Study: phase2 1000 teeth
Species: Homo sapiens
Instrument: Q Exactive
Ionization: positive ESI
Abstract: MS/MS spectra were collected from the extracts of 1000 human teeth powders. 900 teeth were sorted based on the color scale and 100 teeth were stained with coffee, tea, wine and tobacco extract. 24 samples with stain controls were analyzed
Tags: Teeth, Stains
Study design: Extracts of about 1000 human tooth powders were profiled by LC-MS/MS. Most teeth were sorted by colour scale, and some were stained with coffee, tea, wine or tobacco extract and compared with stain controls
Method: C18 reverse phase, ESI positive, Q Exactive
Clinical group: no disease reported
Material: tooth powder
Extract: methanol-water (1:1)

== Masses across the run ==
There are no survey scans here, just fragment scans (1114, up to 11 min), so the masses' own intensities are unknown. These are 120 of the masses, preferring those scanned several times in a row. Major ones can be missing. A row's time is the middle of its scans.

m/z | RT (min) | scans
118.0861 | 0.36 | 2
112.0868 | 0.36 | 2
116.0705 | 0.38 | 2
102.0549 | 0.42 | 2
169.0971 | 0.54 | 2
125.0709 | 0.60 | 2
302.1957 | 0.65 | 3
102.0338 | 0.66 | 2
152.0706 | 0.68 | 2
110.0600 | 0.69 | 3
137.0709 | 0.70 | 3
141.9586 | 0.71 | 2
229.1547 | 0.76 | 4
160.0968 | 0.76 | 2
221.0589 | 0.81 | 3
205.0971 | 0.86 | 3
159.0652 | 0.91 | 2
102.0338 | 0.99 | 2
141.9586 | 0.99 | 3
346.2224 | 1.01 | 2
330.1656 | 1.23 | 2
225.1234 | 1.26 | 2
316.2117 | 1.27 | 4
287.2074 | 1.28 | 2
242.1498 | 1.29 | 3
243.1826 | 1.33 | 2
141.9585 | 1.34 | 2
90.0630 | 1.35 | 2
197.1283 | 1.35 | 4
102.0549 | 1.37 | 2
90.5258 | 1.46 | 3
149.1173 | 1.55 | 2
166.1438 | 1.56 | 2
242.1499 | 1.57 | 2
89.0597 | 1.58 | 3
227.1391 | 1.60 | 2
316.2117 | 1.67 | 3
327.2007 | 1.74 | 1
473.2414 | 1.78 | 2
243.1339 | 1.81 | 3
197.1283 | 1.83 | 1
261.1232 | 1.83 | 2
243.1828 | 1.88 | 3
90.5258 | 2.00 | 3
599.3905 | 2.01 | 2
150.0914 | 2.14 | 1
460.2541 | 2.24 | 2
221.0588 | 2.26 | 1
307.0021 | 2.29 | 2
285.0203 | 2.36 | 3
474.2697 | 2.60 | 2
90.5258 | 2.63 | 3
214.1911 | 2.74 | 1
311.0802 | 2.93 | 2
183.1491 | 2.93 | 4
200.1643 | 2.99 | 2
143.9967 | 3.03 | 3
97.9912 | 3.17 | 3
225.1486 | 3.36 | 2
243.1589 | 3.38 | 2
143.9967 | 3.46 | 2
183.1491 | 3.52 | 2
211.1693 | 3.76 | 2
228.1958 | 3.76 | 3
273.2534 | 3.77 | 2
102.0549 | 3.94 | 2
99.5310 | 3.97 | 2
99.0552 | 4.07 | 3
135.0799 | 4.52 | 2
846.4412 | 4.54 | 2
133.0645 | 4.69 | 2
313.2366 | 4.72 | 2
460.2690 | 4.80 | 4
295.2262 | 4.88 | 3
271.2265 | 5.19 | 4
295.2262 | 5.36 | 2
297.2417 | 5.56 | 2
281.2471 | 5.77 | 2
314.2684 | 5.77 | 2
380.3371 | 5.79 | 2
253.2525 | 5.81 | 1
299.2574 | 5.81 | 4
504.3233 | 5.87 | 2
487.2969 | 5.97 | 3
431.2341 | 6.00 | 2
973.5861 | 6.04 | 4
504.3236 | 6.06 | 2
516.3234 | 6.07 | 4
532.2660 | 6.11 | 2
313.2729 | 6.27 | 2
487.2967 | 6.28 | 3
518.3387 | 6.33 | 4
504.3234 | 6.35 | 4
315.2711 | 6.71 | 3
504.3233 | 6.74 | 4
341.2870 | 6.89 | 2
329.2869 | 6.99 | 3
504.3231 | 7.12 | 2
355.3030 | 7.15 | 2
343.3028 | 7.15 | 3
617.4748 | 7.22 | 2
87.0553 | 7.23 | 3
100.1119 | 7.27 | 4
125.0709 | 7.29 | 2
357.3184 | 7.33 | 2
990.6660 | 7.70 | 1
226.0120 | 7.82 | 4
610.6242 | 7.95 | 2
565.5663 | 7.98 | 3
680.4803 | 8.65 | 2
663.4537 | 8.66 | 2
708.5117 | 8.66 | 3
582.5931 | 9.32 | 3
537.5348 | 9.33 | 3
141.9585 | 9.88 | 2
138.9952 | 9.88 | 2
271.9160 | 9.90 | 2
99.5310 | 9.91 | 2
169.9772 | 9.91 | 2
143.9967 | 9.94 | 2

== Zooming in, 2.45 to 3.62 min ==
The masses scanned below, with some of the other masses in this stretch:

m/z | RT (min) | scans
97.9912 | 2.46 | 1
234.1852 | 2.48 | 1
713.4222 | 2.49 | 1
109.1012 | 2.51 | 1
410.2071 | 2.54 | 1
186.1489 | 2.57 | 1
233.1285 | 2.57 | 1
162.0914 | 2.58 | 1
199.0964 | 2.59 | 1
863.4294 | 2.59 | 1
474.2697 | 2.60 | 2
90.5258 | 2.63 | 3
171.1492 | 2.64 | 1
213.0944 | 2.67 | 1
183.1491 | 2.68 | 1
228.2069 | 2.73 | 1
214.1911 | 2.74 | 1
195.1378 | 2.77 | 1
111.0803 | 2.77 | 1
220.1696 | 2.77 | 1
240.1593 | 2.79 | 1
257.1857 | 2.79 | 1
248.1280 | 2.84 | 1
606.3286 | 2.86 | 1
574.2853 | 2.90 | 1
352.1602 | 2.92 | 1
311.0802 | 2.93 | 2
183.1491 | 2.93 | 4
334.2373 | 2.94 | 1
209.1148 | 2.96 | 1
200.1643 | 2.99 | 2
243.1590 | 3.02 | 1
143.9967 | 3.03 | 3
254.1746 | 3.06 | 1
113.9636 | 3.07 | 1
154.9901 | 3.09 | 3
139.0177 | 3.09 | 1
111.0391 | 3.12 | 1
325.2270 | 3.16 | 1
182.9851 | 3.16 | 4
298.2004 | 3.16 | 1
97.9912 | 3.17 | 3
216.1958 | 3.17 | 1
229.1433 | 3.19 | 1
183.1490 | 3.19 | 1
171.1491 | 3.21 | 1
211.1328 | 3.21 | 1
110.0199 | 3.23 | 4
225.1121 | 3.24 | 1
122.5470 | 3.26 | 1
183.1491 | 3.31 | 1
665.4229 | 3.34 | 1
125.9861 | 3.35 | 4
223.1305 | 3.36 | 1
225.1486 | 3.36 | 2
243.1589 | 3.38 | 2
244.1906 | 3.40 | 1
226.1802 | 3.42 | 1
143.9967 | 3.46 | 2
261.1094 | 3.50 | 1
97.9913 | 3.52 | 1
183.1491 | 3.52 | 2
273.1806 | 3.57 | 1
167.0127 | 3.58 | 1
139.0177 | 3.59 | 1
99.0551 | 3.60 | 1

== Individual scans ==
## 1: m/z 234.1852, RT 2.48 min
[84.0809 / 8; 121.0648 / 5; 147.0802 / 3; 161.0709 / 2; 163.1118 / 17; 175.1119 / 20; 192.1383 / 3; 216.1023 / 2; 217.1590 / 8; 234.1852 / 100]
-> Likely formula C15H23NO ([M+H]+, ion C15H24NO+).
Peaks: 84.0809: C5H10N+ | 121.0648: C8H9O+ | 147.0802: C10H11O+ | 163.1118: C11H15O+ | 175.1119: C12H15O+ | 192.1383: C12H18NO+ | 217.1590: C15H21O+ | 234.1852: C15H24NO+ precursor

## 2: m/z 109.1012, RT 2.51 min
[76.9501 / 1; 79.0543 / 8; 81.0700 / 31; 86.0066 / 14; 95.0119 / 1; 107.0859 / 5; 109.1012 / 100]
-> Ion formula C8H13+; adduct and structure open.
Peaks: 79.0543: C6H7+ | 81.0700: C6H9+ | 109.1012: C8H13+ precursor

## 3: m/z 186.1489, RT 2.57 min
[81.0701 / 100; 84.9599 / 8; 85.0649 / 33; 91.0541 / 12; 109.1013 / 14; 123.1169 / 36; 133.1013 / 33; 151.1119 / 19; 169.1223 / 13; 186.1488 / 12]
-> Ion formula C10H20NO2+; adduct and structure open.
Peaks: 81.0701: C6H9+ | 85.0649: C5H9O+ | 91.0541: C7H7+ | 109.1013: C8H13+ | 123.1169: C9H15+ | 133.1013: C10H13+ | 151.1119: C10H15O+ | 169.1223: C10H17O2+ | 186.1488: C10H20NO2+ precursor

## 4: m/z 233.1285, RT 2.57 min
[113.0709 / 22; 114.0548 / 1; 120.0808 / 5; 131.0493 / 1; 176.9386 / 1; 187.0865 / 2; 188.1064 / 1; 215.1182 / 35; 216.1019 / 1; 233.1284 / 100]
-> Likely formula C13H16N2O2 ([M+H]+, ion C13H17N2O2+).
Peaks: 113.0709: C5H9N2O+ | 120.0808: C8H10N+ | 187.0865: C11H11N2O+ | 215.1182: C13H15N2O+ | 233.1284: C13H17N2O2+ precursor

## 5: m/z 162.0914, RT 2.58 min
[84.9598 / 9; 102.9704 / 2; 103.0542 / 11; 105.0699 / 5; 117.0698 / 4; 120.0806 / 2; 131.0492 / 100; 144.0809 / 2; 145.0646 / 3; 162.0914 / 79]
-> Ion formula C10H12NO+; adduct and structure open.
Peaks: 103.0542: C8H7+ | 105.0699: C8H9+ | 131.0492: C9H7O+ | 162.0914: C10H12NO+ precursor

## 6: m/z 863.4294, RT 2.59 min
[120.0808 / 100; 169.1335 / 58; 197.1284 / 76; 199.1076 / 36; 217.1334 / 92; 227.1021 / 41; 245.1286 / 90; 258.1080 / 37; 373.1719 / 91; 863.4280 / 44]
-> Likely formula C43H58N8O11 ([M+H]+, ion C43H59N8O11+).
Peaks: 120.0808: C8H10N+ | 169.1335: C9H17N2O+ | 197.1284: C10H17N2O2+ | 199.1076: C9H15N2O3+ | 217.1334: C13H17N2O+ | 227.1021: C10H15N2O4+ | 245.1286: C14H17N2O2+ | 258.1080: C10H16N3O5+ | 863.4280: C43H59N8O11+ precursor

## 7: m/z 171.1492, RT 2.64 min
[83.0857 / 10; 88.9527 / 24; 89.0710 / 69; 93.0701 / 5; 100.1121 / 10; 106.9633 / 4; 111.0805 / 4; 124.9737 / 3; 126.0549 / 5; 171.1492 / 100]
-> Likely formula C9H18N2O ([M+H]+, ion C9H19N2O+).
Peaks: 83.0857: C6H11+ | 89.0710: C3H9N2O+ | 93.0701: C7H9+ | 100.1121: C6H14N+ | 111.0805: C7H11O+ | 171.1492: C9H19N2O+ precursor
Candidates for C9H18N2O [M+H]+, with the chance of each: 2-amino-N-cyclohexylpropanamide, CC(N)C(=O)NC1CCCCC1 (0.14) | 1-Cyclohexyl-3-ethylurea, CCNC(=O)NC1CCCCC1 (0.06) | other (0.80)

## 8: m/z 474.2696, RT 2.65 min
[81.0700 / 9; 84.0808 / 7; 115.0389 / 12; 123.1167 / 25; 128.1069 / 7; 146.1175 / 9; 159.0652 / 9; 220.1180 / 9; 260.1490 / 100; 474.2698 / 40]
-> Likely formula C23H39NO9 ([M+H]+, ion C23H40NO9+).
Peaks: 81.0700: C6H9+ | 84.0808: C5H10N+ | 115.0389: C5H7O3+ | 123.1167: C9H15+ | 128.1069: C7H14NO+ | 146.1175: C7H16NO2+ | 159.0652: C7H11O4+ | 220.1180: C9H18NO5+ | 260.1490: C12H22NO5+ | 474.2698: C23H40NO9+ precursor
Candidates for C23H39NO9 [M+H]+, with the chance of each: COC(=O)CCC(=O)OCCOCCN1C(C)(C)CC(OC(=O)CCC(=O)OC)CC1(C)C (in silico) (0.22) | other (0.78)

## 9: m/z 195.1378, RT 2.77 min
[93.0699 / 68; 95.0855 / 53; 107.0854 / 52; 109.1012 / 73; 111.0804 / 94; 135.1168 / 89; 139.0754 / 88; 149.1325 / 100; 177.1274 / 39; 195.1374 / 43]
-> Ion formula C12H19O2+; adduct and structure open.
Peaks: 93.0699: C7H9+ | 95.0855: C7H11+ | 107.0854: C8H11+ | 109.1012: C8H13+ | 111.0804: C7H11O+ | 135.1168: C10H15+ | 139.0754: C8H11O2+ | 149.1325: C11H17+ | 177.1274: C12H17O+ | 195.1374: C12H19O2+ precursor

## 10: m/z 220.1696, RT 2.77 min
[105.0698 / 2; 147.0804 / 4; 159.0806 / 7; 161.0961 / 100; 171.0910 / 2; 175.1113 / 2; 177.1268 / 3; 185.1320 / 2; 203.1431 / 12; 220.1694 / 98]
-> Ion formula C14H22NO+; adduct and structure open.
Peaks: 147.0804: C10H11O+ | 161.0961: C11H13O+ | 203.1431: C14H19O+ | 220.1694: C14H22NO+ precursor

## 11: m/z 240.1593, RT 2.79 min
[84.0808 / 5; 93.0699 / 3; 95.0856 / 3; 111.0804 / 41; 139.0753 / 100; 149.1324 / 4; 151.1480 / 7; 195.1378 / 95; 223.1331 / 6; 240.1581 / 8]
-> Ion formula C13H22NO3+; adduct and structure open.
Peaks: 84.0808: C5H10N+ | 111.0804: C7H11O+ | 139.0753: C8H11O2+ | 151.1480: C11H19+ | 195.1378: C12H19O2+ | 223.1331: C13H19O3+ | 240.1581: C13H22NO3+ precursor

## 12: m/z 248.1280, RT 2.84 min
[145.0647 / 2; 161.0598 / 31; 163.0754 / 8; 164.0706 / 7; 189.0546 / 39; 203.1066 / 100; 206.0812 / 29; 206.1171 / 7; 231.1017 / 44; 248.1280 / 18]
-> Ion formula C14H18NO3+; adduct and structure open.
Peaks: 161.0598: C10H9O2+ | 163.0754: C10H11O2+ | 164.0706: C9H10NO2+ | 189.0546: C11H9O3+ | 203.1066: C13H15O2+ | 206.0812: C11H12NO3+ | 206.1171: C12H16NO2+ | 231.1017: C14H15O3+ | 248.1280: C14H18NO3+ precursor

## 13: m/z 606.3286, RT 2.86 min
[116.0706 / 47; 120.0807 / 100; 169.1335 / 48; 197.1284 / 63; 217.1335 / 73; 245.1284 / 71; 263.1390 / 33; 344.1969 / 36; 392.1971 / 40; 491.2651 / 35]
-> Likely formula C33H43N5O6 ([M+H]+, ion C33H44N5O6+).
Peaks: 116.0706: C5H10NO2+ | 120.0807: C8H10N+ | 169.1335: C9H17N2O+ | 197.1284: C10H17N2O2+ | 217.1335: C13H17N2O+ | 245.1284: C14H17N2O2+ | 263.1390: C14H19N2O3+ | 344.1969: C19H26N3O3+ | 392.1971: C23H26N3O3+ | 491.2651: C28H35N4O4+
Candidates for C33H43N5O6 [M+H]+, with the chance of each: CC(C)C(N)C(=O)N1CCCC1C(=O)NC(Cc1ccccc1)C(=O)NC(Cc1ccccc1)C(=O)N1CCCC1C(=O)O (in silico) (0.22) | other (0.78)

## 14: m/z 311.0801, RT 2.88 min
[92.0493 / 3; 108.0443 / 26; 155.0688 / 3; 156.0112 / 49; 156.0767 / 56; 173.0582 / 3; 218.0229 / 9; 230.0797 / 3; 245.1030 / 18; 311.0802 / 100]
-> Level 2: Sulfadimethoxine | C12H14N4O4S | [M+H]+ | COc1cc(NS(=O)(=O)c2ccc(N)cc2)nc(OC)n1.
Peaks: 92.0493: C6H6N+ (piece *c1ccc(N)cc1) | 108.0443: C6H6NO+ | 156.0112: C6H6NO2S+ (piece *S(=O)(=O)c1ccc(N)cc1) | 156.0767: C6H10N3O2+ (piece *Nc1cc(OC)nc(OC)n1) | 218.0229: C6H8N3O4S+ (piece *S(=O)(=O)Nc1cc(OC)nc(OC)n1) | 245.1030: C12H13N4O2+ | 311.0802: C12H15N4O4S+ precursor

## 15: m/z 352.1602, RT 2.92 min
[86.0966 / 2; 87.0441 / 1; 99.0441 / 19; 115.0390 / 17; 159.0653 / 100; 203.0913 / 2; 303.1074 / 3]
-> Ion formula C14H26NO9+; adduct and structure open. Likely class: Carboxylic acids and derivatives.
Peaks: 99.0441: C5H7O2+ | 115.0390: C5H7O3+ | 159.0653: C7H11O4+

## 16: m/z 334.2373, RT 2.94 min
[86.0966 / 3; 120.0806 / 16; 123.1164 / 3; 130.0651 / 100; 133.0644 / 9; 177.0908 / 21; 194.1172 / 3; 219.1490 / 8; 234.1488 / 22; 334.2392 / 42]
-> Best ion formula, uncertain: C20H32NO3+.
Peaks: 120.0806: C8H10N+ | 130.0651: C9H8N+ | 133.0644: C9H9O+ | 177.0908: C11H13O2+ | 234.1488: C14H20NO2+ | 334.2392: C20H32NO3+ precursor

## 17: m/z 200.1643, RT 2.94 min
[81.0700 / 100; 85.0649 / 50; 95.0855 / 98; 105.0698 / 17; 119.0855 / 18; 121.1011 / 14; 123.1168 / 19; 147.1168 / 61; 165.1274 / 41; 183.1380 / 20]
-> Ion formula C11H22NO2+; adduct and structure open.
Peaks: 81.0700: C6H9+ | 85.0649: C5H9O+ | 95.0855: C7H11+ | 105.0698: C8H9+ | 119.0855: C9H11+ | 121.1011: C9H13+ | 123.1168: C9H15+ | 147.1168: C11H15+ | 165.1274: C11H17O+ | 183.1380: C11H19O2+

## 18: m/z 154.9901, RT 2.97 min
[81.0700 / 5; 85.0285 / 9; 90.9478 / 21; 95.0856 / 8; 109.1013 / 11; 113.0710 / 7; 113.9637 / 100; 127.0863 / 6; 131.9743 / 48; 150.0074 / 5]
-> Reads as iron adduct ion (FeC4H7N2O+).

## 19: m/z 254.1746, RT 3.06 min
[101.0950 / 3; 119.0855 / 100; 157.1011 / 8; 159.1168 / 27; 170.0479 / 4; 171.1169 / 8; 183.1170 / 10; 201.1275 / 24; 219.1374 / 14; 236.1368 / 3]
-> Likely formula C14H20O3 ([M+NH4]+, ion C14H24NO3+).
Peaks: 119.0855: C9H11+ | 157.1011: C12H13+ | 159.1168: C12H15+ | 171.1169: C13H15+ | 183.1170: C14H15+ | 201.1275: C14H17O+ | 219.1374: C14H19O2+

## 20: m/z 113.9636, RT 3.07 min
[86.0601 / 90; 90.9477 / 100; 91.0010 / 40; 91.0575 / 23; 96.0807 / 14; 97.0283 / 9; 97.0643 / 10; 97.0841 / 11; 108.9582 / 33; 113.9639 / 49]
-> Unknown.

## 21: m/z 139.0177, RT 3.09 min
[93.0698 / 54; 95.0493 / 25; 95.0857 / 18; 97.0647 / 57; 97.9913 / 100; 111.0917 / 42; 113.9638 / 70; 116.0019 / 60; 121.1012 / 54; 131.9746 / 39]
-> No annotation.

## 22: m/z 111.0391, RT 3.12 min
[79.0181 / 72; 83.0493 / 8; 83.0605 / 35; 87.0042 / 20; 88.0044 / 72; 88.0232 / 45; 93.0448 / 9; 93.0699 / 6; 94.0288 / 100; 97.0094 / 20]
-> No annotation.

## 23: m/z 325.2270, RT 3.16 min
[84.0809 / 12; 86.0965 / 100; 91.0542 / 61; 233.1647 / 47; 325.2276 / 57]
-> [M]+ of C21H29N2O: Denatonium, CC[N+](CC)(CC(=O)Nc1c(C)cccc1C)Cc1ccccc1. Likely class: Carboxylic acids and derivatives.
Peaks: 84.0809: C5H10N+ | 86.0965: C5H12N+ | 91.0542: C7H7+ benzyl/tropylium | 233.1647: C14H21N2O+ | 325.2276: C21H29N2O+ precursor
Candidates for C21H29N2O [M]+, with the chance of each: Denatonium, CC[N+](CC)(CC(=O)Nc1c(C)cccc1C)Cc1ccccc1 (0.90) | other (0.10)

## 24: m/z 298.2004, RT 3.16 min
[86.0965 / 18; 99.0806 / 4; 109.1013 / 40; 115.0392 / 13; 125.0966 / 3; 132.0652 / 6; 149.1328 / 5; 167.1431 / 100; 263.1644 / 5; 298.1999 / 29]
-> Best ion formula, uncertain: C16H28NO4+.
Peaks: 86.0965: C5H12N+ | 109.1013: C8H13+ | 115.0392: C5H7O3+ | 132.0652: C5H10NO3+ | 149.1328: C11H17+ | 167.1431: C11H19O+ | 263.1644: C16H23O3+ | 298.1999: C16H28NO4+ precursor

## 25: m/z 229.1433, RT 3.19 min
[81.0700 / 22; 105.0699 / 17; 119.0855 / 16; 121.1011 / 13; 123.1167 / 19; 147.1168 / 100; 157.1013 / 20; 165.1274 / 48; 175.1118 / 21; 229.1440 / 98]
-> Tentative: FA 12:2;O2 (C12H20O4, [M+H]+).
Peaks: 81.0700: C6H9+ | 105.0699: C8H9+ | 119.0855: C9H11+ | 121.1011: C9H13+ | 123.1167: C9H15+ | 147.1168: C11H15+ | 157.1013: C12H13+ | 165.1274: C11H17O+ | 175.1118: C12H15O+ | 229.1440: C12H21O4+ precursor

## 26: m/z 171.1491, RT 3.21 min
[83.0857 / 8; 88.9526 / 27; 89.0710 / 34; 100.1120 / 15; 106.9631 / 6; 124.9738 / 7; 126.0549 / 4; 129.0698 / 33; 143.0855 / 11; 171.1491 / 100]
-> Likely formula C9H18N2O ([M+H]+, ion C9H19N2O+).

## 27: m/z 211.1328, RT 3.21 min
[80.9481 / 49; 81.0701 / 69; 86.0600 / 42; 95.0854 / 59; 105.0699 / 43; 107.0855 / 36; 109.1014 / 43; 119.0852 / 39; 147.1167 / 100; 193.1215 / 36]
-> Comes out with scan 25, and the two masses fit one molecule, C12H20O4, as [M+H]+ there and [M+H-H2O]+ here. Going by this scan only: Losses from the precursor: H2O to 193.1215, CH2O2 + H2O to 147.1167. Fragments with one fitting formula: 147.1167 C11H15+, 119.0852 C9H11+, 109.1014 C8H13+, 107.0855 C8H11+, 105.0699 C8H9+, 95.0854 C7H11+, 81.0701 C6H9+.

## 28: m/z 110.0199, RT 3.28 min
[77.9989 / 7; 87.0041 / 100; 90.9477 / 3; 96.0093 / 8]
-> Reads as inorganic or metal-containing ion. A better scan would help confirm this.

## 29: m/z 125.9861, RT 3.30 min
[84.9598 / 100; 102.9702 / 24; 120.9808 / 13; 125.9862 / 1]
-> Reads as calcium adduct ion (CaC3H4NO2+).

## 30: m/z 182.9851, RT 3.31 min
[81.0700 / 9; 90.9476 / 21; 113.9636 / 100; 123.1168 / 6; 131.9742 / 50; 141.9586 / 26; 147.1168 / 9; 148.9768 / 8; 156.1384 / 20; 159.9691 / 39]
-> Reads as inorganic or metal-containing ion.

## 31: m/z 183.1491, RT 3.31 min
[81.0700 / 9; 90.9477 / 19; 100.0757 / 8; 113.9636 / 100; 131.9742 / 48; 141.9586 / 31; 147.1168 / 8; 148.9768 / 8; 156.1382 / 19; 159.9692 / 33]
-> Best ion formula, uncertain: C10H19N2O+. Another ion of the same compound would help confirm this. Some main peaks are unassigned, so the spectrum may be mixed.

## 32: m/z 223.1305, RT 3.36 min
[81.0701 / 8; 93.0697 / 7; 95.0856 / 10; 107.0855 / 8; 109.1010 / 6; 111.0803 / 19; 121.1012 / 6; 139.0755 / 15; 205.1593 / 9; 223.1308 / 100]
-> Likely formula C11H20O3 ([M+Na]+, ion C11H20NaO3+). Another ion of the same compound would help confirm this.
Peaks: 81.0701: C6H9+ | 93.0697: C7H9+ | 95.0856: C7H11+ | 107.0855: C8H11+ | 109.1010: C8H13+ | 111.0803: C7H11O+ | 121.1012: C9H13+ | 139.0755: C8H11O2+ | 223.1308: C11H20NaO3+ precursor

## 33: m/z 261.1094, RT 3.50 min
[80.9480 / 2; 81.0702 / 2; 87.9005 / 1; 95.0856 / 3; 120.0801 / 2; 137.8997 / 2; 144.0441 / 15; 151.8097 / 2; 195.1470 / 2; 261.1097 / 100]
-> Fragments with one fitting formula: 120.0801 C8H10N+, 95.0856 C7H11+, 81.0702 C6H9+.

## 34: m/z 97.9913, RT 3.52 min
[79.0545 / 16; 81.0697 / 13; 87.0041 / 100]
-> Reads as magnesium adduct ion (MgC2H4NS+). A better scan would help confirm this.

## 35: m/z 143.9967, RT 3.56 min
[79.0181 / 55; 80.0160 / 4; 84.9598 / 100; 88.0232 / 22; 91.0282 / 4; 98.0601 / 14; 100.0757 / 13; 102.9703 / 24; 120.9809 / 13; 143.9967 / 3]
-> Reads as calcium adduct ion (CaC3H6NO3+).

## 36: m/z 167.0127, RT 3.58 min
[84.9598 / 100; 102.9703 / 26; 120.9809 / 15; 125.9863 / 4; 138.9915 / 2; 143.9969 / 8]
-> Reads as inorganic or metal-containing ion.

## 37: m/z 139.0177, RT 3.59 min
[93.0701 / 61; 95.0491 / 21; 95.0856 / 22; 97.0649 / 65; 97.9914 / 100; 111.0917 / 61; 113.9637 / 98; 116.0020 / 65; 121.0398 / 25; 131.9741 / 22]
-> Not annotated.

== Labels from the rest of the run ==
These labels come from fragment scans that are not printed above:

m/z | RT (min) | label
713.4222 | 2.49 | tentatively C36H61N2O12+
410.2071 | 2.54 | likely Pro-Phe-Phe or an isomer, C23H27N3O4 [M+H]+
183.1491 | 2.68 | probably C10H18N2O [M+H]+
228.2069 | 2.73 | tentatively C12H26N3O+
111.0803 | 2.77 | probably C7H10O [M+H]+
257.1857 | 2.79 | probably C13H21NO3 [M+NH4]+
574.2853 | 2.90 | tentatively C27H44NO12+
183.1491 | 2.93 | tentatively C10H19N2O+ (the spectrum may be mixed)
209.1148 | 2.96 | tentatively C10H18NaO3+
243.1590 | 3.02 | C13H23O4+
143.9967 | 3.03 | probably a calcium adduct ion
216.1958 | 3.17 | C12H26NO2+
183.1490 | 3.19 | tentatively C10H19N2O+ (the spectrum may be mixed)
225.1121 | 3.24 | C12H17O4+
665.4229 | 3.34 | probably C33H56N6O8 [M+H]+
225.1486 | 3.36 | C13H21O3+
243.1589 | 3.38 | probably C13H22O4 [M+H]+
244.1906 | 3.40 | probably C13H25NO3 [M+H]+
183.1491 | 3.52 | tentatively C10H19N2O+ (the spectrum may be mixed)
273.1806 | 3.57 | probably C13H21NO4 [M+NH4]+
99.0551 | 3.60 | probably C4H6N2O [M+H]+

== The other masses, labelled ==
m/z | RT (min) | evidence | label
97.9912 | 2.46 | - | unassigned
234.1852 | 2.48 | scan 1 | probably C15H23NO [M+H]+
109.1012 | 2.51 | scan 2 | C8H13+
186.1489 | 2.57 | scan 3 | C10H20NO2+
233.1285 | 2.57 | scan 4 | probably C13H16N2O2 [M+H]+
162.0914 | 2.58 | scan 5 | C10H12NO+
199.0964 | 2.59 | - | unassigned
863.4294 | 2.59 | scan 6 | probably C43H58N8O11 [M+H]+
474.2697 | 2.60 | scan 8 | probably C23H39NO9 [M+H]+
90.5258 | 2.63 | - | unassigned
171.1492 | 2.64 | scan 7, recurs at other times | probably C9H18N2O [M+H]+ (perhaps background, or a peak's tail)
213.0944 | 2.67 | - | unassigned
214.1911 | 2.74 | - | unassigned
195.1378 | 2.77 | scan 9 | C12H19O2+
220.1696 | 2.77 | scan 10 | C14H22NO+
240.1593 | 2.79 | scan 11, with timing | probably [M+H]+ of the molecule that gives 257.1857 (C13H21NO3)
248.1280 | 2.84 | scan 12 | C14H18NO3+
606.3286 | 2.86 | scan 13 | probably C33H43N5O6 [M+H]+
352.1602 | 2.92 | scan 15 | C14H26NO9+
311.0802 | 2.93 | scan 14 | putatively Sulfadimethoxine, C12H14N4O4S [M+H]+, often an added standard
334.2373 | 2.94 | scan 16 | tentatively C20H32NO3+
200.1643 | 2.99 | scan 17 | C11H22NO2+
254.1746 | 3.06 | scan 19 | probably C14H20O3 [M+NH4]+
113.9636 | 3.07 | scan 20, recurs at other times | unassigned (perhaps background, or a peak's tail)
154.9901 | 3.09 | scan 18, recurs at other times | probably an iron adduct ion (perhaps background, or a peak's tail)
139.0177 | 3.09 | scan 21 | unassigned
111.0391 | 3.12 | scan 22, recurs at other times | unassigned (perhaps background, or a peak's tail)
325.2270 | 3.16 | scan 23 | Denatonium, C21H29N2O [M]+, usually a lab contaminant
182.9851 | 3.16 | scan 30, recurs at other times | probably an inorganic or metal-containing ion (perhaps background, or a peak's tail)
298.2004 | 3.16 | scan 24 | tentatively C16H28NO4+
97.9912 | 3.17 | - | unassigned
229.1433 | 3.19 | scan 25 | tentatively FA 12:2;O2 or an isomer, C12H20O4 [M+H]+
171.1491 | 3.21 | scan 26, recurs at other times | probably C9H18N2O [M+H]+ (perhaps background, or a peak's tail)
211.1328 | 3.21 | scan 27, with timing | probably [M+H-H2O]+ of the molecule that gives 229.1433 (tentatively FA 12:2;O2 or an isomer)
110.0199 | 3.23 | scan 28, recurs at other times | probably an inorganic or metal-containing ion (perhaps background, or a peak's tail)
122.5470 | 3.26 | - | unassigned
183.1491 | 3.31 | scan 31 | tentatively C10H19N2O+ (the spectrum may be mixed)
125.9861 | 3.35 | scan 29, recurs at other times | probably a calcium adduct ion (perhaps background, or a peak's tail)
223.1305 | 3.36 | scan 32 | probably C11H20O3 [M+Na]+
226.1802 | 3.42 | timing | probably [M+H-H2O]+ of the molecule that gives 244.1906 (C13H25NO3)
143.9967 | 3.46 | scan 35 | probably a calcium adduct ion
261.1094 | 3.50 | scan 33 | unassigned
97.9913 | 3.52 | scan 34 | probably a magnesium adduct ion
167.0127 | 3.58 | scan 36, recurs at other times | probably an inorganic or metal-containing ion (perhaps background, or a peak's tail)
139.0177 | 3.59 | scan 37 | unassigned

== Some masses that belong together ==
- At 2.79 min, 2 masses probably come from one molecule, C13H21NO3: 257.1857 [M+NH4]+ and 240.1593 [M+H]+.
- At 3.19 min, 2 masses probably come from one molecule, tentatively FA 12:2;O2 or an isomer (C12H20O4): 229.1433 [M+H]+ and 211.1328 [M+H-H2O]+.
- At 3.40 min, 2 masses probably come from one molecule, C13H25NO3: 244.1906 [M+H]+ and 226.1802 [M+H-H2O]+.